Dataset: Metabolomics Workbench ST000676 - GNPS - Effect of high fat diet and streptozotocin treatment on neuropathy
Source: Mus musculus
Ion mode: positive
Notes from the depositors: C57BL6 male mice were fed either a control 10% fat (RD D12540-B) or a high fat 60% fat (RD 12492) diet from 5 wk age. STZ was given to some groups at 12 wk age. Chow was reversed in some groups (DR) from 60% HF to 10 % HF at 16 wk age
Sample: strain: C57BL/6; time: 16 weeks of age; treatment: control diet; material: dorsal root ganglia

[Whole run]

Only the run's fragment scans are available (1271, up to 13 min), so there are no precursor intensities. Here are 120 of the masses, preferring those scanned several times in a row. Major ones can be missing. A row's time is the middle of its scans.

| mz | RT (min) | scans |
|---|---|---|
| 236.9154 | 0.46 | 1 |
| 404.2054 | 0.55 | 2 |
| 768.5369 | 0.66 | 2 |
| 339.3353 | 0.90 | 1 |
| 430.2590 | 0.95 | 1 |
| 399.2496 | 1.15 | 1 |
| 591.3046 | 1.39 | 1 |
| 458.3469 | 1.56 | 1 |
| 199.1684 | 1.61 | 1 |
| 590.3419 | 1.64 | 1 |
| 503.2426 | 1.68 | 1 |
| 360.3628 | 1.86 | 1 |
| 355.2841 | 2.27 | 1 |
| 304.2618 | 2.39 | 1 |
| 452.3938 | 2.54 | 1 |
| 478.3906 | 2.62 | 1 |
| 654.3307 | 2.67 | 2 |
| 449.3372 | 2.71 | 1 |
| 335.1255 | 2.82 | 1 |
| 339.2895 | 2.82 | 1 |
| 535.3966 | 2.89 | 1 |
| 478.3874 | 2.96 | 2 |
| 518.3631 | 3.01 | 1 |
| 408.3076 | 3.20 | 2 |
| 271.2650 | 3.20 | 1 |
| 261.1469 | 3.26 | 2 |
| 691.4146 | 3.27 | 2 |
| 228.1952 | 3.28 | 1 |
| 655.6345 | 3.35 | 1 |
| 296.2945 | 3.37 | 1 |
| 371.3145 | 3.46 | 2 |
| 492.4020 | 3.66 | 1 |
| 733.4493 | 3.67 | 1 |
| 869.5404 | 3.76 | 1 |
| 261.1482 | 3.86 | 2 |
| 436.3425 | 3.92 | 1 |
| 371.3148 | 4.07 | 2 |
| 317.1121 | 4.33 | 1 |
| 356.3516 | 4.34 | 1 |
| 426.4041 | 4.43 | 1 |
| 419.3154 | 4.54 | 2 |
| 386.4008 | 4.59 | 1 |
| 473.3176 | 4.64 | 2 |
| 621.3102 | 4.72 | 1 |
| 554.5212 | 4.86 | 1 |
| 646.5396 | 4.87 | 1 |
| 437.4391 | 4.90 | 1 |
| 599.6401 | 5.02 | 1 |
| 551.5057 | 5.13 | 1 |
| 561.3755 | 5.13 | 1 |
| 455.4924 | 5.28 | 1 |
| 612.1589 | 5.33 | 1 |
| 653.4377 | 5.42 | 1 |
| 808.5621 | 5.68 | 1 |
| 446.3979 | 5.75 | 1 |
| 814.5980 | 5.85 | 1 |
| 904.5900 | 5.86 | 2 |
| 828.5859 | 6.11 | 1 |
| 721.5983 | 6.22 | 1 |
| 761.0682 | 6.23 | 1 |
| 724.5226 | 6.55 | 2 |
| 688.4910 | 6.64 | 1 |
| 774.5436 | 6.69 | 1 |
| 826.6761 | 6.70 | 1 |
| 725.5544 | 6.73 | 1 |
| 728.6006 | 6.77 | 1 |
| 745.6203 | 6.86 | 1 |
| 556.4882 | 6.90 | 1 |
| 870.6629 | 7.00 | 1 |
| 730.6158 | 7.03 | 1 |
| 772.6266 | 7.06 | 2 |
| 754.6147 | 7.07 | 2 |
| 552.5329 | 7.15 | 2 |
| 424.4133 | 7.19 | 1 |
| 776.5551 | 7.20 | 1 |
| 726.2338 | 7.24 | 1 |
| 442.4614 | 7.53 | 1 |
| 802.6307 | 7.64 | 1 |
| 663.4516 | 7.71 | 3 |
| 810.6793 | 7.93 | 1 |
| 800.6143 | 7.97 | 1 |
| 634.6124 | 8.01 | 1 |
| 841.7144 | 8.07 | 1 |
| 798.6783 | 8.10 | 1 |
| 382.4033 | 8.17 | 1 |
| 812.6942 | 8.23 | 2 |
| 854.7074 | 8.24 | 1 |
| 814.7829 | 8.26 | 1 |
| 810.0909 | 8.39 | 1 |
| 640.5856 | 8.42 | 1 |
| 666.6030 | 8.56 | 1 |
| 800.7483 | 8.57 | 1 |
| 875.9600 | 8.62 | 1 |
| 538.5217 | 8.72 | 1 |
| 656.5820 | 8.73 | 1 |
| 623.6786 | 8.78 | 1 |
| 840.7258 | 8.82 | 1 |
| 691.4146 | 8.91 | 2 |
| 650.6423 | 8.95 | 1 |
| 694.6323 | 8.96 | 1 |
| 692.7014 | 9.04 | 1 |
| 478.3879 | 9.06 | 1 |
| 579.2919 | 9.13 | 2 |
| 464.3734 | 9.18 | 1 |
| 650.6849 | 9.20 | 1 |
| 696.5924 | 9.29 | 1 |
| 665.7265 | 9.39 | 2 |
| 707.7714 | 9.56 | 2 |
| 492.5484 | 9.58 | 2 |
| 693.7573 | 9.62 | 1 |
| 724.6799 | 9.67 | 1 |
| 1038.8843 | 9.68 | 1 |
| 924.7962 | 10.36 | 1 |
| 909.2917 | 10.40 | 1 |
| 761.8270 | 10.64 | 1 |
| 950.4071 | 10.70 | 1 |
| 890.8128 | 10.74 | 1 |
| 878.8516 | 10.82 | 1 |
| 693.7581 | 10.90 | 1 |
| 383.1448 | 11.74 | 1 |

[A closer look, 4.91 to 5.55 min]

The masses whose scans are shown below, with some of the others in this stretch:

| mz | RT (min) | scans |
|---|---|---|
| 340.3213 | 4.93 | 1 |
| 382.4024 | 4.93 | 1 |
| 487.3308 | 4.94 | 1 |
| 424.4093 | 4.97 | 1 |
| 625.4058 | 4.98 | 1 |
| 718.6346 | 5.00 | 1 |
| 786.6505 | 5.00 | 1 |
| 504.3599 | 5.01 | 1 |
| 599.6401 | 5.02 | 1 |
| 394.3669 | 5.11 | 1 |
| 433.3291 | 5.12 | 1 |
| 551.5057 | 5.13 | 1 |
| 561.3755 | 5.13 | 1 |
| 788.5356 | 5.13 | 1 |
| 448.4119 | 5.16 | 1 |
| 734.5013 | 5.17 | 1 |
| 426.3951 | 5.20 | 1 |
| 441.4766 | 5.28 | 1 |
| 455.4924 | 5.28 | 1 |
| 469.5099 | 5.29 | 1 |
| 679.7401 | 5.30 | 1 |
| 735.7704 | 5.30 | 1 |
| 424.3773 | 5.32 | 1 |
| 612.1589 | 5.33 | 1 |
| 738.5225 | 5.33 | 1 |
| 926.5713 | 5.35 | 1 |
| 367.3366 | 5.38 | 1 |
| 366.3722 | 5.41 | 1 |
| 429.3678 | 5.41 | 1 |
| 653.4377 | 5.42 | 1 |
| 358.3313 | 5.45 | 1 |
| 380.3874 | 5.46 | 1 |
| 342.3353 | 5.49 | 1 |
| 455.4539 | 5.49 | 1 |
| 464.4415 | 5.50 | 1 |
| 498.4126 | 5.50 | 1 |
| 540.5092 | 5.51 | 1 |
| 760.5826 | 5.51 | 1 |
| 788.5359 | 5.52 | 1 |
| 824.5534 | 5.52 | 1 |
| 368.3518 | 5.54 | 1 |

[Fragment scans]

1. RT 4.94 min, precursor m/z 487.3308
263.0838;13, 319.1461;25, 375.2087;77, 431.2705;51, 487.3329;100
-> Likely formula C30H47O3P ([M+H]+, ion C30H48O3P+). Confidence 0.98. Likely class: Benzene and substituted derivatives.
Structure candidates for C30H47O3P [M+H]+, most likely first: CCP(=O)(Oc1ccc(C(C)(C)C)cc1C(C)(C)C)Oc1ccc(C(C)(C)C)cc1C(C)(C)C (in silico) 0.08 | bis(2,4-ditert-butyl-6-methylphenyl) hydrogen phosphite, Cc1cc(C(C)(C)C)cc(C(C)(C)C)c1OP(O)Oc1c(C)cc(C(C)(C)C)cc1C(C)(C)C 0.06 | bis(2,4-ditert-butylphenyl) ethyl phosphite, CCOP(Oc1ccc(C(C)(C)C)cc1C(C)(C)C)Oc1ccc(C(C)(C)C)cc1C(C)(C)C 0.04 | bis(2,6-ditert-butyl-4-methylphenyl) hydrogen phosphite, Cc1cc(C(C)(C)C)c(OP(O)Oc2c(C(C)(C)C)cc(C)cc2C(C)(C)C)c(C(C)(C)C)c1 0.04 | something else 0.78
Peaks: 487.3329 precursor | 431.2705 C26H40O3P+ (loss of C4H8) | 375.2087 C22H32O3P+ | 319.1461 C18H24O3P+

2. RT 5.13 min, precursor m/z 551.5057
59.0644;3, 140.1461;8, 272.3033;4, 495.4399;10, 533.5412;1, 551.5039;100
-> Ion formula probably C36H63N4+.

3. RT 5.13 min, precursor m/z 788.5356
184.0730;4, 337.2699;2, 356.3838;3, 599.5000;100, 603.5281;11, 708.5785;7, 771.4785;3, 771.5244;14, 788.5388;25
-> Likely formula C42H75O10P ([M+NH4]+, ion C42H79NO10P+). Confidence 0.91.
Peaks: 788.5388 precursor | 708.5785 C42H78NO7+ (loss of HPO3) | 599.5000 C39H67O4+

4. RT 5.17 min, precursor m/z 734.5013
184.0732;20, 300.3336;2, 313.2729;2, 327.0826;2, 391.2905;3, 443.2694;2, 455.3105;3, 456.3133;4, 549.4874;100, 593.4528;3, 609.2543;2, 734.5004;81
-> Likely formula C38H72NO10P ([M+H]+, ion C38H73NO10P+). Confidence 0.97.
Peaks: 734.5004 precursor | 549.4874 C35H65O4+ | 184.0732 C5H15NO4P+

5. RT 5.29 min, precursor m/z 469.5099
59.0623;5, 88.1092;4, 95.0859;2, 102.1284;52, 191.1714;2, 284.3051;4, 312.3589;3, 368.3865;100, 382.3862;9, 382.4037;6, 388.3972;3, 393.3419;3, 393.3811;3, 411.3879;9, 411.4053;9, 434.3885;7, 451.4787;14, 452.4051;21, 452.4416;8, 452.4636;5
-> Fragments with one fitting formula: 102.1284 C6H16N+. Formula candidates: C30H65N2O+ 0.19.

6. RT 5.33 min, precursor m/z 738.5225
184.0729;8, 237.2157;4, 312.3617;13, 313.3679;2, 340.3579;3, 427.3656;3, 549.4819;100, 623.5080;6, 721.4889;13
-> Lipid: PG 32:1 (C38H73O10P, [M+NH4]+). Only the total of carbons and double bonds is known.
Peaks: 312.3617 C21H46N+

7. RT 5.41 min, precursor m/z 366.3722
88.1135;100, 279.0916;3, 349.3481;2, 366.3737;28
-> Ion formula probably C24H48NO+. A better scan would help confirm this.

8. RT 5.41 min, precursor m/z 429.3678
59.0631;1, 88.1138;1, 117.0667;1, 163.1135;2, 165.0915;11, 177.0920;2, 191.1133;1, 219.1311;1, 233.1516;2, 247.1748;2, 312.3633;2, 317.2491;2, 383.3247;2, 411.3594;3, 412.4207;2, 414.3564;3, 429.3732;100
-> Mass differences fit H2O to 411.3594, C2H6O to 383.3247. Formula candidates: C24H49N2O4+ 0.80. If right, neutral C24H48N2O4, [M+H]+. If C24H49N2O4+: fragment formulas: 411.3594 C24H47N2O3+, 383.3247 C22H43N2O3+, 312.3633 C21H46N+, 177.0920 C11H13O2+, 165.0915 C10H13O2+, 117.0667 C4H9N2O2+.

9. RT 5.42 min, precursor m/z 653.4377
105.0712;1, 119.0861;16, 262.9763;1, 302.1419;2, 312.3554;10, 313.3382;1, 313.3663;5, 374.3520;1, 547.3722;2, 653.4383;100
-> Ion formula probably C40H61O7+. This ion alone may not settle the call.

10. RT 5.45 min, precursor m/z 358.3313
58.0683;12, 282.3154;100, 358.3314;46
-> Ion formula probably C21H44NO3+. Confidence 0.69.
Peaks: 358.3314 precursor | 282.3154 C19H40N+ (loss of C2H4O3)

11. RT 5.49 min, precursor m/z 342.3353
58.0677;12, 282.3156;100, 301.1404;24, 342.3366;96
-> Ion formula probably C21H44NO2+. Confidence 0.69.
Peaks: 342.3366 precursor | 282.3156 C19H40N+ (loss of C2H4O2)

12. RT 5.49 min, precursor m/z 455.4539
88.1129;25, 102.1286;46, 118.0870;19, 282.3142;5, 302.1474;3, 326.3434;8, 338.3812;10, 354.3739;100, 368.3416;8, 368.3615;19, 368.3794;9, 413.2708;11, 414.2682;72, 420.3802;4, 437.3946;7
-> Fragments with one fitting formula: 118.0870 C5H12NO2+, 102.1286 C6H16N+, 88.1129 C5H14N+.

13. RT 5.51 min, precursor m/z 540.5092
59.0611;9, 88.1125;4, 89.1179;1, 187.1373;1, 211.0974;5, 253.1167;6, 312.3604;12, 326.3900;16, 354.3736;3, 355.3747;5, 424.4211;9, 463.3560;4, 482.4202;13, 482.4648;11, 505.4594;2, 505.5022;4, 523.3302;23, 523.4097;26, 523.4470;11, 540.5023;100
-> Fragments with one fitting formula: 88.1125 C5H14N+, 59.0611 C2H7N2+.

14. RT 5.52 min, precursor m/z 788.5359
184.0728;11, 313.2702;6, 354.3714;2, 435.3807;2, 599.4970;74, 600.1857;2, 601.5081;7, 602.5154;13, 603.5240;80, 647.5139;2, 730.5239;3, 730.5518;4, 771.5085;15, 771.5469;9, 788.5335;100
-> Mass differences fit NH3 to 771.5085. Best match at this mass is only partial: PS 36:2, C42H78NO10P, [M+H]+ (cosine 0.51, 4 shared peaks).

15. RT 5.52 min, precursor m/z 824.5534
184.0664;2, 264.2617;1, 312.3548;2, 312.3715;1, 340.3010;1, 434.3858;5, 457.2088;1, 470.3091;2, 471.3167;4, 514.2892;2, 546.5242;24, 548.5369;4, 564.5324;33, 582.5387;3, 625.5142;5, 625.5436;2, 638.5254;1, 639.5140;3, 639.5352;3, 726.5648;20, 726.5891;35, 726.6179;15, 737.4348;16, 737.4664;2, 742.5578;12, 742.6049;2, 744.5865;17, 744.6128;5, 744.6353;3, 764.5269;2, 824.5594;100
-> Likely formula C42H81NO12S ([M+H]+, ion C42H82NO12S+). Confidence 0.76.
Peaks: 824.5594 precursor | 742.5578 C42H78O10+• | 726.5891 C42H80NO8+ (loss of H2O4S) | 726.5648 C42H78O9+• | 639.5352 C39H75O4S+ | 625.5142 C41H69O4+ | 564.5324 C36H70NO3+ | 548.5369 C36H70NO2+ | 546.5242 C36H68NO2+ | 471.3167 C22H47O10+ | 470.3091 C25H44NO7+ | 457.2088 C19H37O10S+ | 434.3858 C24H52NO5+

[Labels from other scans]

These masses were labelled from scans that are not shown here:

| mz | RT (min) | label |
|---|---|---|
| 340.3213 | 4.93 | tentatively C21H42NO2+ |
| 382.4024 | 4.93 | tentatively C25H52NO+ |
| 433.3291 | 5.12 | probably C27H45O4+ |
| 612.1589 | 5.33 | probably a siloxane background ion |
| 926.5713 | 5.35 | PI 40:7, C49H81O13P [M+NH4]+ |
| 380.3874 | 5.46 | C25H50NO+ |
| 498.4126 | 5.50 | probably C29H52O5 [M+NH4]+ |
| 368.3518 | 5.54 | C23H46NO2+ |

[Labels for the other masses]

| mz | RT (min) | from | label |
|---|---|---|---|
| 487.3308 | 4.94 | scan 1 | probably C30H47O3P [M+H]+ |
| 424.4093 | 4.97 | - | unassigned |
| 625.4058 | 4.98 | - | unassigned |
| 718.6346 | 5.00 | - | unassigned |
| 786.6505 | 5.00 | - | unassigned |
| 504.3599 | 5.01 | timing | probably [M+NH4]+ of the molecule that gives 487.3308 (C30H47O3P) |
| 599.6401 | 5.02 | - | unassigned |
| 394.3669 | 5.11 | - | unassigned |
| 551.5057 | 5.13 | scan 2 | tentatively C36H63N4+ |
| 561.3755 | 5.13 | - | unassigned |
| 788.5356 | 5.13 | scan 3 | probably C42H75O10P [M+NH4]+ |
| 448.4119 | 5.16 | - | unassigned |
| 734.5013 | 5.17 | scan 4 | probably C38H72NO10P [M+H]+ |
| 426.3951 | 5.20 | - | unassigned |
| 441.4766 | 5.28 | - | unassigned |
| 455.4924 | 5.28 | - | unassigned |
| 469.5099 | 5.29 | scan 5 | unassigned |
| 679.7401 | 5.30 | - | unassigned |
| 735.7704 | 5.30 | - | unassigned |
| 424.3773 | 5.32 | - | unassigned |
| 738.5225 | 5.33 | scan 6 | PG 32:1 or its isomer BMP, C38H73O10P [M+NH4]+ |
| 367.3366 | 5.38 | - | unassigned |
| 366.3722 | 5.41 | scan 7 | tentatively C24H48NO+ |
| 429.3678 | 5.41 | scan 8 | unassigned |
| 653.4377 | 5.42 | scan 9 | tentatively C40H61O7+ |
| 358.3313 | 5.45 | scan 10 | tentatively C21H44NO3+ |
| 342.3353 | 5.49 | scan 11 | tentatively C21H44NO2+ |
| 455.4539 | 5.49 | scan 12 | unassigned |
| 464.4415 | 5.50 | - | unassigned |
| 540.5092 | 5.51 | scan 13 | unassigned |
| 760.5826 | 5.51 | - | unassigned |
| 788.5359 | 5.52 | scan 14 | unassigned |
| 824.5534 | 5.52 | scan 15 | probably C42H81NO12S [M+H]+ |

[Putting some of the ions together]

- At 4.94 min, 2 masses probably come from one molecule, C30H47O3P: 487.3308 [M+H]+ and 504.3599 [M+NH4]+.